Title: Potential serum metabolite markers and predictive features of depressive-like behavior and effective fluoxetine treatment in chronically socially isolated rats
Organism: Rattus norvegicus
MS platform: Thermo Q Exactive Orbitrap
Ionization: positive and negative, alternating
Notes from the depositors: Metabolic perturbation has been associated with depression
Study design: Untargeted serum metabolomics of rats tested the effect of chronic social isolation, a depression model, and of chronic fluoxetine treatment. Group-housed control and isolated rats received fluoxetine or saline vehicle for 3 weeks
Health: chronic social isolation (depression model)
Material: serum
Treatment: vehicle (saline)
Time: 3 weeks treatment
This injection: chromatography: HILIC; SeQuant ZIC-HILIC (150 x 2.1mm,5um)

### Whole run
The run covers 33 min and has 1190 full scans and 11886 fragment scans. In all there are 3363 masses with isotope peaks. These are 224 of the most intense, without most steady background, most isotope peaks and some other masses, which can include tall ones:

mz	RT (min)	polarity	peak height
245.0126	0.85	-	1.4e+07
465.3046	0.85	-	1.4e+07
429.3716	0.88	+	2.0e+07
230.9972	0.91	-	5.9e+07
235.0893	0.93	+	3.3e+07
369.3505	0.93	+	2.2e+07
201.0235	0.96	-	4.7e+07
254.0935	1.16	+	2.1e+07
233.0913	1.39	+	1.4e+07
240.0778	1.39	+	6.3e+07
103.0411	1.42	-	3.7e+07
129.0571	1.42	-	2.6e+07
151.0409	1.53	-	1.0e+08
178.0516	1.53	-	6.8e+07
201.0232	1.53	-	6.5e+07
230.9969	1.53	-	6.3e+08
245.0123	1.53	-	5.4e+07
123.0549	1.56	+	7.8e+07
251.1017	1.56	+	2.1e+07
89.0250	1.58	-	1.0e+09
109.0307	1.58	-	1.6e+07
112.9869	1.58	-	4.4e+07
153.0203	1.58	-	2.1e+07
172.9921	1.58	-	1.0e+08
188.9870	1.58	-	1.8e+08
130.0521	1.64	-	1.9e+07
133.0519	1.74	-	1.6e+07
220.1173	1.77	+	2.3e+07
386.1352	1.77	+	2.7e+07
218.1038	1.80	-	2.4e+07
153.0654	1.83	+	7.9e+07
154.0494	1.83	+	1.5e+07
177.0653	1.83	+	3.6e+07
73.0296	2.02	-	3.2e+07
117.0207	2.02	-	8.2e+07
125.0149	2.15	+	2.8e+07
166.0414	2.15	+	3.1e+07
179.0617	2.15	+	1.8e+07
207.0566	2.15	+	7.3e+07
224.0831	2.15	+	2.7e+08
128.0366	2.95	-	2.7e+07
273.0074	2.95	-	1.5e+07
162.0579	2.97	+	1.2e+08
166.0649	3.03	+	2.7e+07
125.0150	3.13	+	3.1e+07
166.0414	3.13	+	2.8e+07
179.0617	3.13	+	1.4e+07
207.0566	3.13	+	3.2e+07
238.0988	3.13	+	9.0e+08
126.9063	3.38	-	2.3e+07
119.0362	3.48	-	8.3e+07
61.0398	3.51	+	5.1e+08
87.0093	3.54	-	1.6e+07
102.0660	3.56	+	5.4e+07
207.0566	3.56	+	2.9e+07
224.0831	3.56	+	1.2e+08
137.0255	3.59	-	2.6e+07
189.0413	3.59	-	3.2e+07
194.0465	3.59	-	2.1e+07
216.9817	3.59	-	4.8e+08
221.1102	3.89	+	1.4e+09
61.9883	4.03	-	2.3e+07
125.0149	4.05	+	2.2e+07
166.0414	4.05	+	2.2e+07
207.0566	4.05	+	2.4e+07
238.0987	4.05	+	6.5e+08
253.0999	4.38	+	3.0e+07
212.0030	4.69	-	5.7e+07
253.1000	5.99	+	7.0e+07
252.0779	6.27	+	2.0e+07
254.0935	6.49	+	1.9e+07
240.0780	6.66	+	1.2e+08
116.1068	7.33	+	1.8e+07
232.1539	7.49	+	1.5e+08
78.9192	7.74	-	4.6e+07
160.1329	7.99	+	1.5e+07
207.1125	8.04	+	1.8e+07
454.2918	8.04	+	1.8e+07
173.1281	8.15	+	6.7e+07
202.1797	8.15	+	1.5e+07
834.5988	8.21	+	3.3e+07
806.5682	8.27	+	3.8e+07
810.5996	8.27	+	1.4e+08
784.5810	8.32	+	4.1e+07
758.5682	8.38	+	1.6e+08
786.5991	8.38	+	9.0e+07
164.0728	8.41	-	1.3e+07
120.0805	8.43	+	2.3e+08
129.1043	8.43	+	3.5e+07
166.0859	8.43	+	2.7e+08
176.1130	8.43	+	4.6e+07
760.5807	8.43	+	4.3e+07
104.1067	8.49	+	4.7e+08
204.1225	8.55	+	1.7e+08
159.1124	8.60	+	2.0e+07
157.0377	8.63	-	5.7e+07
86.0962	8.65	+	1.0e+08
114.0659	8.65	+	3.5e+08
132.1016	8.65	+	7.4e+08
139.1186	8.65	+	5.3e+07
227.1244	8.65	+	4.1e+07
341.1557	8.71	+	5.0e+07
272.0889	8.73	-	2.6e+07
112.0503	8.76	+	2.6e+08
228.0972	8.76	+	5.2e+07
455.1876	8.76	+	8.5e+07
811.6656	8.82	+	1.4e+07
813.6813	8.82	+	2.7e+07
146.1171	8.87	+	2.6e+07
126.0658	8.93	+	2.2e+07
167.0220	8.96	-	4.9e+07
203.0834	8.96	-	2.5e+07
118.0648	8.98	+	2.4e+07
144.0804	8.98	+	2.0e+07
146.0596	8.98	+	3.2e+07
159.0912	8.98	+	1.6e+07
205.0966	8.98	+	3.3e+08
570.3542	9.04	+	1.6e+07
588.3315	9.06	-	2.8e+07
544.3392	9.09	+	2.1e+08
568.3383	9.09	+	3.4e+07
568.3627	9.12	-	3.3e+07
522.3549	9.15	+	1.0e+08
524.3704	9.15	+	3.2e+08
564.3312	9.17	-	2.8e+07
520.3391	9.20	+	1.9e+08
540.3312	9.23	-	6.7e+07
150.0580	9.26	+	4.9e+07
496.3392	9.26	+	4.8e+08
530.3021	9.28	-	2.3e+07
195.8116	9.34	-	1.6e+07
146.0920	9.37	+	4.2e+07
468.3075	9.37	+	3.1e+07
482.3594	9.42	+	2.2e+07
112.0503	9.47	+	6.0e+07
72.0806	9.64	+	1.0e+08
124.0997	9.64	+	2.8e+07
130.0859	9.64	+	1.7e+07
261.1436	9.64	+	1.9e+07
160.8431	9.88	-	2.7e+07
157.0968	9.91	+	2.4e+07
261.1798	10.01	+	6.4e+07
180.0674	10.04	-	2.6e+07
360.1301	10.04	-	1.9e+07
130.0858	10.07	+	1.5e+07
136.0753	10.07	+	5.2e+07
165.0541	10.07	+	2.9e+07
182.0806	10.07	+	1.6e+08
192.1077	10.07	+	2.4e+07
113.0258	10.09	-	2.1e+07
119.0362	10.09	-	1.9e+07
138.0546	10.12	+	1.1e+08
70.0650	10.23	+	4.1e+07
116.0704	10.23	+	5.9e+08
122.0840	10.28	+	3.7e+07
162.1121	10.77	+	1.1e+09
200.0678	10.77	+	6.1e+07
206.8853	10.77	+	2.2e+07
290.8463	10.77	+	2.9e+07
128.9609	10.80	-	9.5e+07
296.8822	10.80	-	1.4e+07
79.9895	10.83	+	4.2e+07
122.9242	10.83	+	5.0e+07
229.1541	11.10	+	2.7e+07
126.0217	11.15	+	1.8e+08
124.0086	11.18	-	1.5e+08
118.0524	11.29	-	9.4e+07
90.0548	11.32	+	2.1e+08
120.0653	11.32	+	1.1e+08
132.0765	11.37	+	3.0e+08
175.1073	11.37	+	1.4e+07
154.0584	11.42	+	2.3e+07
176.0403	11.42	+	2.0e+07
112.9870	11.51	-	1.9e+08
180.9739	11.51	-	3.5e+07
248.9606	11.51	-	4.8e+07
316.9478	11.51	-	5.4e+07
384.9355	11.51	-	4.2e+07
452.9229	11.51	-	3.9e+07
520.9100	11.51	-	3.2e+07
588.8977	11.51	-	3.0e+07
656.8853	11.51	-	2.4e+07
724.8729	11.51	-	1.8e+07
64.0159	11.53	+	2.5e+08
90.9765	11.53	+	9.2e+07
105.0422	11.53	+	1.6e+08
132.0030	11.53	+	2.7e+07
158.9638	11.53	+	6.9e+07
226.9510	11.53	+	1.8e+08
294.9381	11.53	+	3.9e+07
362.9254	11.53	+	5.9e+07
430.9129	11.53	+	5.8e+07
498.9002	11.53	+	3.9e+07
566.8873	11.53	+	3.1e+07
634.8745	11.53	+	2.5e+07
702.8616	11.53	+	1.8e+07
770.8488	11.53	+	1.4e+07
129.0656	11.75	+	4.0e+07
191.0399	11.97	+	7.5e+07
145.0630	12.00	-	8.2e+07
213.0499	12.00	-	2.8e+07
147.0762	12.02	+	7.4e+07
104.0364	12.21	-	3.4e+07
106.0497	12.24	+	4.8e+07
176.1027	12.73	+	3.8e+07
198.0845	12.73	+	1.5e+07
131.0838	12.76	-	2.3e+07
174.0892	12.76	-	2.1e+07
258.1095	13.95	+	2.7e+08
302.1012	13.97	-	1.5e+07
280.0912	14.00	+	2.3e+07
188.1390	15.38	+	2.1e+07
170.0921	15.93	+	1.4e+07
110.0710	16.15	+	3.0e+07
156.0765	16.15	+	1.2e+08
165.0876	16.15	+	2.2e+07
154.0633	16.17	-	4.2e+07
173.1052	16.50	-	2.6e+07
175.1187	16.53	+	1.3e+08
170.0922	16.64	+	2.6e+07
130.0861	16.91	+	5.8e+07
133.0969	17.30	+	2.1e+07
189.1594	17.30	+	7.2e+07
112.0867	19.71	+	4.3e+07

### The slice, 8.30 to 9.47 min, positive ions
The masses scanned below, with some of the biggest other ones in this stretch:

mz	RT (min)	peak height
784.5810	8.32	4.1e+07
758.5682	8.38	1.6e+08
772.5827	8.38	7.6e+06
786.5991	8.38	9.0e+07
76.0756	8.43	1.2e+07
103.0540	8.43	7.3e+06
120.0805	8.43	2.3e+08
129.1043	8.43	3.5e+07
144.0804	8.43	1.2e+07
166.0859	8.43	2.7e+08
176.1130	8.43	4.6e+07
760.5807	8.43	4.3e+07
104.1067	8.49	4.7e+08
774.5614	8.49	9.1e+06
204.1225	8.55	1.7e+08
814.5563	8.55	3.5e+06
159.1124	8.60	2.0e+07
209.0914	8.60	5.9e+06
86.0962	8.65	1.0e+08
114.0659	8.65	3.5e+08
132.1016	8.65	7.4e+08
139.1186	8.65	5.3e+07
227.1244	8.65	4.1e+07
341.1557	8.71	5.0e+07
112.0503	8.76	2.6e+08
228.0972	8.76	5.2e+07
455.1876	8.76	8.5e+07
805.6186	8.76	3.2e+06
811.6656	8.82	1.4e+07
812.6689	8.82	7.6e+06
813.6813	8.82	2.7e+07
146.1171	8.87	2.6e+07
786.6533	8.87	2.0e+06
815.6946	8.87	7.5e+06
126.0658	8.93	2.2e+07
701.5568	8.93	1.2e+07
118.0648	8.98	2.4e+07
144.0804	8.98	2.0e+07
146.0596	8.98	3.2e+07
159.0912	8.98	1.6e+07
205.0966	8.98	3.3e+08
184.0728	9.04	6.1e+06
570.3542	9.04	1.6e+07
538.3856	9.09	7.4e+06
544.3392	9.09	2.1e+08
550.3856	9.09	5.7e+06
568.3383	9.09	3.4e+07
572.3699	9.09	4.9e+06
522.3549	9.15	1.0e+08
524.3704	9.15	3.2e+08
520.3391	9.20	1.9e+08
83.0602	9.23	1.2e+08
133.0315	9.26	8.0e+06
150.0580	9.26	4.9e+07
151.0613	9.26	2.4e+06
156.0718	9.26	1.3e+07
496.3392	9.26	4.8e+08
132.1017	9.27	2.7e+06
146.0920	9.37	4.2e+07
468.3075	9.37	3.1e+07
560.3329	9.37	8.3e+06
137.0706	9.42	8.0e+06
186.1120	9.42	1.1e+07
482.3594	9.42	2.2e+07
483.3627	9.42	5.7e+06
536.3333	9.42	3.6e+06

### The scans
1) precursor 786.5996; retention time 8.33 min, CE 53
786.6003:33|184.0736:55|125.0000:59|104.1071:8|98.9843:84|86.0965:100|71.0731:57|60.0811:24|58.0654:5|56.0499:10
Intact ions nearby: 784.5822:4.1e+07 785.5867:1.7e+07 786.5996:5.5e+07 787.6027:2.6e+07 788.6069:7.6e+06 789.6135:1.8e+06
Level 3: PC 36:2 | C44H84NO8P | [M+H]+.
Assigned peaks:
56.0499 C3H6N+
58.0654 C3H8N+
60.0811 C3H10N+
86.0965 C5H12N+
98.9843 H4O4P+
104.1071 C5H14NO+
125.0000 C2H6O4P+
184.0736 C5H15NO4P+
786.6003 precursor

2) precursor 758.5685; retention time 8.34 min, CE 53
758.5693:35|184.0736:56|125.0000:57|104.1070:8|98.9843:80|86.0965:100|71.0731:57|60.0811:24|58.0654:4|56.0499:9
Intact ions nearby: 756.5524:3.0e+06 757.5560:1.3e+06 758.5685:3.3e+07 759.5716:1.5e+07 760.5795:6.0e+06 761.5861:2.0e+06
Level 3: PC 34:2 | C42H80NO8P | [M+H]+. Only the total of carbons and double bonds is known.
Assigned peaks:
56.0499 C3H6N+
58.0654 C3H8N+
60.0811 C3H10N+
86.0965 C5H12N+
98.9843 H4O4P+
104.1070 C5H14NO+
125.0000 C2H6O4P+
184.0736 C5H15NO4P+
758.5693 precursor

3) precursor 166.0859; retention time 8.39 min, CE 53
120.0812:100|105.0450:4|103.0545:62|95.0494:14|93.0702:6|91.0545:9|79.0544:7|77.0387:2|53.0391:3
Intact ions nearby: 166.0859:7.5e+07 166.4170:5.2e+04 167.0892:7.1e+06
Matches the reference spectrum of Phenylalanine. Formula C9H11NO2, ion [M+H]+, structure NC(Cc1ccccc1)C(=O)O. Stereochemistry is not determined. Compound class: Organic acids and derivatives > Carboxylic acids and derivatives.
Assigned peaks:
53.0391 C4H5+ (loss of C5H7NO2)
79.0544 C6H7+ (loss of C3H5NO2)
91.0545 C7H7+ benzyl/tropylium
93.0702 C7H9+ (loss of C2H3NO2)
95.0494 C6H7O+ (loss of C3H5NO)
103.0545 C8H7+ (loss of CH5NO2)
120.0812 C8H10N+ phenylalanine immonium

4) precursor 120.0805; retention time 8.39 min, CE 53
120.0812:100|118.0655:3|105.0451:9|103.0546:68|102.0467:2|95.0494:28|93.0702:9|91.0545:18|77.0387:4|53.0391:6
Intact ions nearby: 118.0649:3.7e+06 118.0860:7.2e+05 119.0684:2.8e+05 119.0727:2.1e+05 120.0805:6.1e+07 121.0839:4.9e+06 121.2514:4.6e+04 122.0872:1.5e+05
Comes out with scan 3, whose fragments include this mass, so it may be a piece broken off in the ion source. From this scan alone: Ion formula C8H10N+; adduct and structure open. Possibly formed in the source. (p = 1.00).
Assigned peaks:
53.0391 C4H5+ (loss of C4H5N)
77.0387 C6H5+ (loss of C2H5N)
91.0545 C7H7+ (loss of CH3N)
93.0702 C7H9+ (loss of HCN)
103.0546 C8H7+ (loss of NH3)
120.0812 precursor

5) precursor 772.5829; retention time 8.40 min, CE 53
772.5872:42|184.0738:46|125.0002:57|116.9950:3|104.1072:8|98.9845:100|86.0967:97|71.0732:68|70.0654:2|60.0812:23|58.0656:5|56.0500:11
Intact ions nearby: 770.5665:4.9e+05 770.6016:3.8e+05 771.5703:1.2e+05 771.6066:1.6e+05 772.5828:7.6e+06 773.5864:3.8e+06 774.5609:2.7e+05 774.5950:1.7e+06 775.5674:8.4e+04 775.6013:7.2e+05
Likely formula C43H82NO8P ([M+H]+, ion C43H83NO8P+). (p = 0.97). Likely class: Glycerophospholipids.
Assigned peaks:
56.0500 C3H6N+
58.0656 C3H8N+
60.0812 C3H10N+
86.0967 C5H12N+
98.9845 H4O4P+
104.1072 C5H14NO+
125.0002 C2H6O4P+
184.0738 C5H15NO4P+
772.5872 precursor

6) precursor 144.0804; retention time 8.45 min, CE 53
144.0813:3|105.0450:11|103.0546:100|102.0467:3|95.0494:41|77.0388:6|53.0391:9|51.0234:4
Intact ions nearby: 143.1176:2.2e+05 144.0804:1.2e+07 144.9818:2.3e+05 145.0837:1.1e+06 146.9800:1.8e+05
Ion formula C10H10N+; adduct and structure open. (p = 1.00).
Assigned peaks:
51.0234 C4H3+ (loss of C6H7N)
53.0391 C4H5+ (loss of C6H5N)
77.0388 C6H5+ (loss of C4H5N)
103.0546 C8H7+ (loss of C2H3N)
144.0813 precursor

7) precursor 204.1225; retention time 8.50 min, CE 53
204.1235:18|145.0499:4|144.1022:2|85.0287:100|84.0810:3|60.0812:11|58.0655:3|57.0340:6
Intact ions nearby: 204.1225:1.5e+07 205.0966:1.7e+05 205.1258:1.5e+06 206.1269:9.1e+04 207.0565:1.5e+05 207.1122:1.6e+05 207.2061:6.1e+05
Neutral formula C9H17NO4 ([M+H]+); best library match Acetylcarnitine, SMILES CC(=O)OC(CC(=O)[O-])C[N+](C)(C)C. Lipid shorthand: CAR 2:0. Class: Lipids and lipid-like molecules / Fatty Acyls.
Assigned peaks:
57.0340 C3H5O+ (loss of C6H13NO3)
58.0655 C3H8N+ dimethyliminium
60.0812 C3H10N+ protonated trimethylamine
84.0810 C5H10N+ (loss of C4H8O4)
85.0287 C4H5O2+ acylcarnitine marker
144.1022 C7H14NO2+ (loss of C2H4O2)
204.1235 precursor

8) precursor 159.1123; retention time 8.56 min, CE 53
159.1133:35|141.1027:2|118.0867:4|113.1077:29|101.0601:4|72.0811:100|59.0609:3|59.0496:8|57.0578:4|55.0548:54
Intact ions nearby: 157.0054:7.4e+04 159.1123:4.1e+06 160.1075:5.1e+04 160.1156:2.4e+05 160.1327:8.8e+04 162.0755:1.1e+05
Likely formula C7H14N2O2 ([M+H]+, ion C7H15N2O2+). (p = 0.99). Likely class: Carboxylic acids and derivatives.
Chance of each structure for C7H14N2O2 [M+H]+:
C=C(N)NC(C(=O)O)C(C)C (in silico), p=0.22
not listed, p=0.78
Assigned peaks:
55.0548 C4H7+ (loss of C3H8N2O2)
59.0496 C3H7O+ (loss of C4H8N2O)
72.0811 C4H10N+ (loss of C3H5NO2)
113.1077 C6H13N2+ (loss of CH2O2)
159.1133 precursor

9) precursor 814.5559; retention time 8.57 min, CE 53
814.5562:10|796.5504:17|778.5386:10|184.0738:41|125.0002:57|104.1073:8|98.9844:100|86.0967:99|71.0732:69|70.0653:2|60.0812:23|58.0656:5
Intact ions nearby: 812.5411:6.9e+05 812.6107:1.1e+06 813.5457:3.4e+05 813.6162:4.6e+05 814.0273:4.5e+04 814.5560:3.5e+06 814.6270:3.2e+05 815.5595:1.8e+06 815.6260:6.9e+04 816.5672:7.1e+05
[M+H]+ of PC 36:4;O2, C44H80NO10P. (p = 0.92).
Assigned peaks:
58.0656 C3H8N+
60.0812 C3H10N+
86.0967 C5H12N+
98.9844 H4O4P+
104.1073 C5H14NO+
125.0002 C2H6O4P+
184.0738 C5H15NO4P+
778.5386 C44H77NO8P+ (loss of 2 H2O)
796.5504 C44H79NO9P+ (loss of H2O)
814.5562 precursor

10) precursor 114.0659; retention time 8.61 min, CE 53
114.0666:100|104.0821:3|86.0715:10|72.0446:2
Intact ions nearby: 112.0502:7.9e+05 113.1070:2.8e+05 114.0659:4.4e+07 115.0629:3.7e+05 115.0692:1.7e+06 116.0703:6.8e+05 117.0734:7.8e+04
[M+H]+ of C4H7N3O; probably Creatinine, CN1CC(=O)NC1=N or a near isomer. (p = 0.71).
Chance of each structure:
Creatinine, CN1CC(=O)NC1=N as [M+H]+, p=0.36
Creatine, CN(CC(=O)O)C(=N)N as [M+H-H2O]+, p=0.05
not listed, p=0.59
Assigned peaks:
72.0446 C3H6NO+ (loss of CH2N2)
86.0715 C3H8N3+ (loss of CO)
114.0666 precursor

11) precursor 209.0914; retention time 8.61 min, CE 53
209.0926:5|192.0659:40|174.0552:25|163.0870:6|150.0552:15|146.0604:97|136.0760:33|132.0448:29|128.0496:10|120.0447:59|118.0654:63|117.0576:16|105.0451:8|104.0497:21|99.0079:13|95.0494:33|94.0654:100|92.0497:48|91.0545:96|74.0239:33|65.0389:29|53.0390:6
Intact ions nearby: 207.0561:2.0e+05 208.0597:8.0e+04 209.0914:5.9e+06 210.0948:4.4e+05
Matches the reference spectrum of Kynurenine. Formula C10H12N2O3, ion [M+H]+, structure Nc1ccccc1C(=O)CC(N)C(=O)O. Compound class: Organic oxygen compounds > Organooxygen compounds.
Assigned peaks:
65.0389 C5H5+ (loss of C5H8N2O3)
74.0239 C2H4NO2+ (loss of C8H9NO)
91.0545 C7H7+ (loss of C3H6N2O3)
92.0497 C6H6N+ (loss of C4H7NO3)
94.0654 C6H8N+ (loss of C4H5NO3)
95.0494 C6H7O+ (loss of C4H6N2O2)
99.0079 C4H3O3+ (loss of C6H10N2)
104.0497 C7H6N+ (loss of C3H7NO3)
105.0451 C6H5N2+ (loss of C4H8O3)
117.0576 C8H7N+•
118.0654 C8H8N+ (loss of C2H5NO3)
120.0447 C7H6NO+ (loss of C3H7NO2)
128.0496 C9H6N+
132.0448 C8H6NO+ (loss of C2H7NO2)
136.0760 C8H10NO+ (loss of C2H3NO2)
146.0604 C9H8NO+ (loss of CH5NO2)
150.0552 C8H8NO2+ (loss of C2H5NO)
163.0870 C9H11N2O+ (loss of CH2O2)
174.0552 C10H8NO2+ (loss of H2O + NH3)
192.0659 C10H10NO3+ (loss of NH3)
209.0926 precursor

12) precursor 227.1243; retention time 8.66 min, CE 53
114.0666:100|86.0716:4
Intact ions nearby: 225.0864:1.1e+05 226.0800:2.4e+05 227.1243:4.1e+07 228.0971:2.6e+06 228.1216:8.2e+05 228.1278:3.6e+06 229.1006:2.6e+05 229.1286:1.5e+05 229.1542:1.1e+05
Appears at about the same time as scan 10, and the two masses fit one molecule, C4H7N3O, as [M+H]+ there and [2M+H]+ here. So this ion is probably C8H15N6O2+.
Assigned peaks:
86.0716 C3H8N3+ (loss of C5H7N3O2)
114.0666 C4H8N3O+ (loss of C4H7N3O)

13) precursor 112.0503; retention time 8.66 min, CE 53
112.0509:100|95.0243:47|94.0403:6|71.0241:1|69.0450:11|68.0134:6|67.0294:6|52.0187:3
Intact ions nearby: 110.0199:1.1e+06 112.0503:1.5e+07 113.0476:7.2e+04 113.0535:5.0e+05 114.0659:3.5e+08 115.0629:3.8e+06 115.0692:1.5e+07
Putatively Cytosine (C4H5N3O, [M+H]+): c1cnc(=O)[nH]c1N. Belongs to Organoheterocyclic compounds / Diazines.
Assigned peaks:
52.0187 C3H2N+ (loss of CH4N2O)
67.0294 C3H3N2+ (loss of CH3NO)
68.0134 C3H2NO+ (loss of CH4N2)
69.0450 C3H5N2+ (loss of HNCO)
71.0241 C2H3N2O+ (loss of C2H3N)
94.0403 C4H4N3+ (loss of H2O)
95.0243 C4H3N2O+ (loss of NH3)
112.0509 precursor

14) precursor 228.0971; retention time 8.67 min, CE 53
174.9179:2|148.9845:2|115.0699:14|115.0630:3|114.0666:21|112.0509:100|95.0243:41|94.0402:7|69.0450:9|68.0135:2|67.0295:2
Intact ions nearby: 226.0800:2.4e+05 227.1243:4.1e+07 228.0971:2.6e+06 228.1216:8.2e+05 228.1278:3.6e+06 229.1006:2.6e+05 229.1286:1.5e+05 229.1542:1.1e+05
Neutral formula C9H13N3O4 ([M+H]+); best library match Deoxycytidine, SMILES N=c1ccn(C2CC(O)C(CO)O2)c(O)n1. (Nucleosides, nucleotides, and analogues > Pyrimidine nucleosides).
Assigned peaks:
67.0295 C3H3N2+ (loss of C6H11NO4)
68.0135 C3H2NO+ (loss of C6H12N2O3)
69.0450 C3H5N2+ (loss of C6H9NO4)
94.0402 C4H4N3+ (loss of C5H10O4)
95.0243 C4H3N2O+ (loss of C5H11NO3)
112.0509 C4H6N3O+ (loss of C5H8O3)

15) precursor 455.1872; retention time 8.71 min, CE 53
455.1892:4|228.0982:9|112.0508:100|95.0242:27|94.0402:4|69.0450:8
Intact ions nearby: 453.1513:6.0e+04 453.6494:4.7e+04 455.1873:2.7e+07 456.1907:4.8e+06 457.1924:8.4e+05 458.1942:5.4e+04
Appears at about the same time as scan 14, and together they fit one molecule, C9H13N3O4, as [M+H]+ there and [2M+H]+ here. The ion is then C18H27N6O8+.
Assigned peaks:
69.0450 C3H5N2+
94.0402 C4H4N3+
95.0242 C4H3N2O+
112.0508 C4H6N3O+
228.0982 C9H14N3O4+
455.1892 precursor

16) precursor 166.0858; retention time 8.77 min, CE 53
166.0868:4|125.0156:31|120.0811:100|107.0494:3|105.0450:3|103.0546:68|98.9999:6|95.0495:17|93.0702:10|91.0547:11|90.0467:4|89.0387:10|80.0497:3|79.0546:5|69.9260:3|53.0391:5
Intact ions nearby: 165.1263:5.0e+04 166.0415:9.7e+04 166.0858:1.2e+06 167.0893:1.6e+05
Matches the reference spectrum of Phenylalanine. Formula C9H11NO2, ion [M+H]+, structure c1ccc(CC(N)C(=O)O)cc1. (Organic acids and derivatives / Carboxylic acids and derivatives).
Assigned peaks:
53.0391 C4H5+ (loss of C5H7NO2)
79.0546 C6H7+ (loss of C3H5NO2)
91.0547 C7H7+ benzyl/tropylium
93.0702 C7H9+ (loss of C2H3NO2)
95.0495 C6H7O+ (loss of C3H5NO)
103.0546 C8H7+ (loss of CH5NO2)
107.0494 C7H7O+ (loss of C2H5NO)
120.0811 C8H10N+ phenylalanine immonium
166.0868 precursor

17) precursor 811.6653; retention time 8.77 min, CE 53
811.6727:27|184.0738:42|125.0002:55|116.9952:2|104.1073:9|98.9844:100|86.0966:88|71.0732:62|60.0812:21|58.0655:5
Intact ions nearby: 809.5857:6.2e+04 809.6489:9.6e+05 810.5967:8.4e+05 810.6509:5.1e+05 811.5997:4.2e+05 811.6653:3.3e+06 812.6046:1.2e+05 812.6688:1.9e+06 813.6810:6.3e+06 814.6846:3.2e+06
A weak lead: SM 42:3;O2, C47H92N2O6P, [M]+. (p = 0.53).
Assigned peaks:
58.0655 C3H8N+
60.0812 C3H10N+
86.0966 C5H12N+
98.9844 H4O4P+
104.1073 C5H14NO+
125.0002 C2H6O4P+
184.0738 C5H15NO4P+
811.6727 precursor

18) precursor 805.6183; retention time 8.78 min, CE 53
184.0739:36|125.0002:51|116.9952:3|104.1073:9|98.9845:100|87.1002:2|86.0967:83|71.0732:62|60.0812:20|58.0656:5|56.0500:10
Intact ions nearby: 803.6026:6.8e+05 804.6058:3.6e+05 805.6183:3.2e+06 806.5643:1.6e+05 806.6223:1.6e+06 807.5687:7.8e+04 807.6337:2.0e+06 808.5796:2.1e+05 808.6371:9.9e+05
A weak lead: SM 40:3;O2, C45H87N2O6P, [M+Na]+. The call may need more than this one scan. (p = 0.68).
Assigned peaks:
56.0500 C3H6N+
58.0656 C3H8N+
60.0812 C3H10N+
86.0967 C5H12N+
104.1073 C5H14NO+

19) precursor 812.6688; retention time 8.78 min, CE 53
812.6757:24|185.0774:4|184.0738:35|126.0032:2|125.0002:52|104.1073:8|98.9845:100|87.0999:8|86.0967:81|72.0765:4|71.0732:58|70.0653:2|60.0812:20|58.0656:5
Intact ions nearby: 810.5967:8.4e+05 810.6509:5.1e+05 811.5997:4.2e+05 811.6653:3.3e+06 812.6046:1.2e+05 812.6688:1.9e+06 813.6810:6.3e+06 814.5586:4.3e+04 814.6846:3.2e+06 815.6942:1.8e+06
Unassigned.

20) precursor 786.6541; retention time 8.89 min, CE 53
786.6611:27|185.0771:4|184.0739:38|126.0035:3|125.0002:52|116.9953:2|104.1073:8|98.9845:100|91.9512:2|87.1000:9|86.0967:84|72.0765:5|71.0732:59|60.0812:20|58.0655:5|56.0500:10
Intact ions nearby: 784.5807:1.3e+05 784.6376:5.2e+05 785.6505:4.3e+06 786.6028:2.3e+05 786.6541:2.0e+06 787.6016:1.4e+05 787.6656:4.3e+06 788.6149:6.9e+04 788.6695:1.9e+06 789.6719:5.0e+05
Probably SM 40:2;O2, C45H90N2O6P, as [M]+. The selected precursor is its M+1 isotope peak. (p = 0.82)

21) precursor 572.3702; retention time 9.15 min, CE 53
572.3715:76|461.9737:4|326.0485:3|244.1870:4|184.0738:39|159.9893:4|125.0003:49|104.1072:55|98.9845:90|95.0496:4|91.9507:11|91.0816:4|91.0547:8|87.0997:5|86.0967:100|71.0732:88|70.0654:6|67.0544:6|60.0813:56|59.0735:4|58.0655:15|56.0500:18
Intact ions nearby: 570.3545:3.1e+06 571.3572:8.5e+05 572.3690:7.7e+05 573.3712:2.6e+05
Ion formula C30H55NO7P+; adduct and structure open. (p = 0.98). Likely class: Glycerophospholipids.
Assigned peaks:
56.0500 C3H6N+
58.0655 C3H8N+
60.0813 C3H10N+
67.0544 C5H7+
70.0654 C4H8N+
86.0967 C5H12N+
91.0547 C7H7+
98.9845 H4O4P+
104.1072 C5H14NO+
125.0003 C2H6O4P+
184.0738 C5H15NO4P+
572.3715 precursor

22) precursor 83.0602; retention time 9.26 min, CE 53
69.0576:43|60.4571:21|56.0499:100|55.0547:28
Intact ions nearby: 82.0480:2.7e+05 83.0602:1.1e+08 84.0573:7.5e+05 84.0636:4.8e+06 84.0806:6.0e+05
Likely formula C4H6N2 ([M+H]+, ion C4H7N2+). (p = 0.97).
Chance of each structure for C4H6N2 [M+H]+:
Fomepizole, Cc1cn[nH]c1, p=0.14
4-methylimidazole, Cc1cnc[nH]1, p=0.04
not listed, p=0.82
Assigned peaks:
56.0499 C3H6N+ (loss of HCN)

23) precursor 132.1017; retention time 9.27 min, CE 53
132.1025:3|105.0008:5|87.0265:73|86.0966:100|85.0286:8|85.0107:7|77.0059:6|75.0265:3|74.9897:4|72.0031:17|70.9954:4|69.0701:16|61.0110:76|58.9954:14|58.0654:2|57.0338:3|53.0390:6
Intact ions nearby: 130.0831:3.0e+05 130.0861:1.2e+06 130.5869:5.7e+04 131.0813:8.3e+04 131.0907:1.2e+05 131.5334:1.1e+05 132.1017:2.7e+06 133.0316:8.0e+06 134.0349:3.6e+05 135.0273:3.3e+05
Likely formula C6H13NO2 ([M+H]+, ion C6H14NO2+). Much of the strong signal is not assigned to this ion.

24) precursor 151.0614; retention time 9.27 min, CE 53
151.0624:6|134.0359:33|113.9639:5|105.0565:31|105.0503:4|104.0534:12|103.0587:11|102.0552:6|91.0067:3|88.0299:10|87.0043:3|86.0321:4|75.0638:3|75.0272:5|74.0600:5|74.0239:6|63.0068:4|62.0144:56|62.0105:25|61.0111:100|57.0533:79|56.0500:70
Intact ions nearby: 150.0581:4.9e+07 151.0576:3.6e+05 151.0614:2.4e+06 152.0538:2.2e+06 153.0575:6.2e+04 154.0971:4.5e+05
[M+H]+ of C5H11NO2S, probably Methionine, CSCCC(N)C(=O)O. (p = 0.86) Likely class: Carboxylic acids and derivatives. The selected precursor is its M+1 isotope peak.

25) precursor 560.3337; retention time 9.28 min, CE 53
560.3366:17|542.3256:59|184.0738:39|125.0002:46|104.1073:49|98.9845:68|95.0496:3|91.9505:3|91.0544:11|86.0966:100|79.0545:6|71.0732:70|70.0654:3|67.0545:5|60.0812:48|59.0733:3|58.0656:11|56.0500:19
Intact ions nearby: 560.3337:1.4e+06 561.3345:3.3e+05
Likely formula C28H50NO8P ([M+H]+, ion C28H51NO8P+). (p = 0.74). Likely class: Glycerophospholipids.
Assigned peaks:
56.0500 C3H6N+
58.0656 C3H8N+
60.0812 C3H10N+
67.0545 C5H7+
79.0545 C6H7+
86.0966 C5H12N+
91.0544 C7H7+
98.9845 H4O4P+
104.1073 C5H14NO+
125.0002 C2H6O4P+
184.0738 C5H15NO4P+
542.3256 C28H49NO7P+ (loss of H2O)
560.3366 precursor

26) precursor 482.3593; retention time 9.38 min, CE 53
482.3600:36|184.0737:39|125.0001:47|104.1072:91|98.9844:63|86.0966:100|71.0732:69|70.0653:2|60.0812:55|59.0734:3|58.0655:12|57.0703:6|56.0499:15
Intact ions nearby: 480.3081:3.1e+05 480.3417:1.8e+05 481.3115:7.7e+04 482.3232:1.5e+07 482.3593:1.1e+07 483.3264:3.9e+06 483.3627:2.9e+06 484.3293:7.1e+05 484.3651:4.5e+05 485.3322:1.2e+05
Likely formula C24H52NO6P ([M+H]+, ion C24H53NO6P+). (p = 0.82) Likely class: Glycerophospholipids. The spectrum may be mixed.
Assigned peaks:
56.0499 C3H6N+
57.0703 C4H9+
58.0655 C3H8N+
60.0812 C3H10N+
86.0966 C5H12N+
98.9844 H4O4P+
104.1072 C5H14NO+
125.0001 C2H6O4P+
184.0737 C5H15NO4P+
482.3600 precursor

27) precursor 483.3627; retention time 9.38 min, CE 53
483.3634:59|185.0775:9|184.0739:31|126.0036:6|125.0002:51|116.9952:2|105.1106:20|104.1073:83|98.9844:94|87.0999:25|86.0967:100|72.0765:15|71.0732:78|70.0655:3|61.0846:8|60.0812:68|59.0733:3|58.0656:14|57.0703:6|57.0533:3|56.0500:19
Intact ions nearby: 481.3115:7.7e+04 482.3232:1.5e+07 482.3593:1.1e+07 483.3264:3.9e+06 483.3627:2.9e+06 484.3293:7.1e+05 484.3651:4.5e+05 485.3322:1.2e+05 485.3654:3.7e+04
[M+H]+ of C24H52NO6P; a weak lead is CCCCC(CCCC)CCCCCCOCC(COP(=O)([O-])OCC[N+](C)(C)C)OC or something close to it. (p = 0.50) Likely class: Glycerophospholipids. The selected precursor is its M+1 isotope peak. The spectrum may be mixed.

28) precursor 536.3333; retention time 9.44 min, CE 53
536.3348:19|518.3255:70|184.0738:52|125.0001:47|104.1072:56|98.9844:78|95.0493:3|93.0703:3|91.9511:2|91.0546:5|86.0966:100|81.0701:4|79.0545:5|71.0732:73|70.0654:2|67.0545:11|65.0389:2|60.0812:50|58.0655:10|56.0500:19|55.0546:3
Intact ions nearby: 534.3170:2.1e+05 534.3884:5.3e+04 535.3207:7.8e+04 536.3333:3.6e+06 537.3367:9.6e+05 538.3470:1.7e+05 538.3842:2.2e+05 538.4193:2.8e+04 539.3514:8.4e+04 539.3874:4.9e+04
Probably PC 18:1, C26H50NO8P, as [M+H]+. (p = 0.82).
Assigned peaks:
56.0500 C3H6N+
58.0655 C3H8N+
60.0812 C3H10N+
67.0545 C5H7+
79.0545 C6H7+
81.0701 C6H9+
86.0966 C5H12N+
91.0546 C7H7+
98.9844 H4O4P+
104.1072 C5H14NO+
125.0001 C2H6O4P+
184.0738 C5H15NO4P+
518.3255 C26H49NO7P+ (loss of H2O)
536.3348 precursor

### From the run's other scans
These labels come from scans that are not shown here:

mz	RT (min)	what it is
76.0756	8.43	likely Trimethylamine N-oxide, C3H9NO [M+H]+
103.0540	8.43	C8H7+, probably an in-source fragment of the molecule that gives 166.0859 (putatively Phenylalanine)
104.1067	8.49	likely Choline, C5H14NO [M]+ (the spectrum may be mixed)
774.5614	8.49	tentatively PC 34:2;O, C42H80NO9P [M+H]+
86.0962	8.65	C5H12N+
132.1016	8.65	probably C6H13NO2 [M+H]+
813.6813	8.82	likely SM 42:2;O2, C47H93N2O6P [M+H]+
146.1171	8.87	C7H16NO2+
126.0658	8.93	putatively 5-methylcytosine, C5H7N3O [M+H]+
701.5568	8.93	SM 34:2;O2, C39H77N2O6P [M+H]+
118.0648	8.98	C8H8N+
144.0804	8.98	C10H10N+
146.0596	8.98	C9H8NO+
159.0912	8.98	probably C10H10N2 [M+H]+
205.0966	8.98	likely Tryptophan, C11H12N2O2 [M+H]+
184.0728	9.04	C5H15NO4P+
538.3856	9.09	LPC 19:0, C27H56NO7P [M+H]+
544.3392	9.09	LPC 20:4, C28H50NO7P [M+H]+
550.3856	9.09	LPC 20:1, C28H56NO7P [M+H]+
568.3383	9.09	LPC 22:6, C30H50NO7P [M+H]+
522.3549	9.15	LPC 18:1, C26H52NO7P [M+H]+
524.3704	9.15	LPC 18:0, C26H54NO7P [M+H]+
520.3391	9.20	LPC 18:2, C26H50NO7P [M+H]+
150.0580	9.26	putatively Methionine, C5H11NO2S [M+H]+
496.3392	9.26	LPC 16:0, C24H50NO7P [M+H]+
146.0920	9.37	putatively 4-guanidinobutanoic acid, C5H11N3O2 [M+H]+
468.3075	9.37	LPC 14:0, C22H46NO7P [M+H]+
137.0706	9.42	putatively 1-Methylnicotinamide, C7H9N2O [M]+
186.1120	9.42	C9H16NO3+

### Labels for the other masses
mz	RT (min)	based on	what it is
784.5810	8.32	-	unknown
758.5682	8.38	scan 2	PC 34:2, C42H80NO8P [M+H]+
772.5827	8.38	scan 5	probably C43H82NO8P [M+H]+
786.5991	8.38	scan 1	PC 36:2, C44H84NO8P [M+H]+
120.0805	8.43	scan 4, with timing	C8H10N+, probably an in-source fragment of the molecule that gives 166.0859 (putatively Phenylalanine)
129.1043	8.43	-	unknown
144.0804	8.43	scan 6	C10H10N+
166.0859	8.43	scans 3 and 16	putatively Phenylalanine, C9H11NO2 [M+H]+
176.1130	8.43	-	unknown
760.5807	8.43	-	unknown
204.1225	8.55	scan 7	putatively Acetylcarnitine, C9H17NO4 [M+H]+
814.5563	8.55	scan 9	PC 36:4;O2, C44H80NO10P [M+H]+
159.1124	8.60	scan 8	probably C7H14N2O2 [M+H]+
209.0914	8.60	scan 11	putatively Kynurenine, C10H12N2O3 [M+H]+
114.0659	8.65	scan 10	likely Creatinine or an isomer, C4H7N3O [M+H]+
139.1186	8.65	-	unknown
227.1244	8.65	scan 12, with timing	probably [2M+H]+ of the molecule that gives 114.0659 (likely Creatinine or an isomer)
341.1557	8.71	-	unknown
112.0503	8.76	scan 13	putatively Cytosine, C4H5N3O [M+H]+
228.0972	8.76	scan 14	putatively Deoxycytidine, C9H13N3O4 [M+H]+
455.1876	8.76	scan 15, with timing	probably [2M+H]+ of the molecule that gives 228.0972 (putatively Deoxycytidine)
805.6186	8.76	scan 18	tentatively SM 40:3;O2, C45H87N2O6P [M+Na]+
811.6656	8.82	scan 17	tentatively SM 42:3;O2, C47H92N2O6P [M]+
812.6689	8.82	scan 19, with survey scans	probably an isotope peak of 811.6656
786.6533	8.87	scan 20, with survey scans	probably an isotope peak of 785.6501
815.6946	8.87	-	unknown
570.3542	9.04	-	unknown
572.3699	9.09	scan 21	C30H55NO7P+
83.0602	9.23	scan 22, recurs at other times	probably C4H6N2 [M+H]+ (perhaps background, or a peak's tail)
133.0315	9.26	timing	probably [M+H-NH3]+ of the molecule that gives 150.0580 (putatively Methionine)
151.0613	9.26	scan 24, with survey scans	probably an isotope peak of 150.0580
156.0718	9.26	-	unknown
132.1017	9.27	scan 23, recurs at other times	probably C6H13NO2 [M+H]+ (the spectrum may be mixed) (perhaps background, or a peak's tail)
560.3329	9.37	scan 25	probably C28H50NO8P [M+H]+
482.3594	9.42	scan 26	probably C24H52NO6P [M+H]+ (the spectrum may be mixed)
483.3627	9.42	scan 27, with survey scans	probably an isotope peak of 482.3594
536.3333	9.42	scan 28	likely PC 18:1, C26H50NO8P [M+H]+

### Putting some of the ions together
- At 8.43 min, 3 masses probably come from one molecule, putatively Phenylalanine (C9H11NO2): 166.0859 [M+H]+, 103.0540 fragment and 120.0805 fragment.
- At 8.65 min, 2 masses probably come from one molecule, likely Creatinine or an isomer (C4H7N3O): 114.0659 [M+H]+ and 227.1244 [2M+H]+.
- At 8.76 min, 2 masses probably come from one molecule, putatively Deoxycytidine (C9H13N3O4): 228.0972 [M+H]+ and 455.1876 [2M+H]+.
- At 9.26 min, 2 masses probably come from one molecule, putatively Methionine (C5H11NO2S): 150.0580 [M+H]+ and 133.0315 [M+H-NH3]+.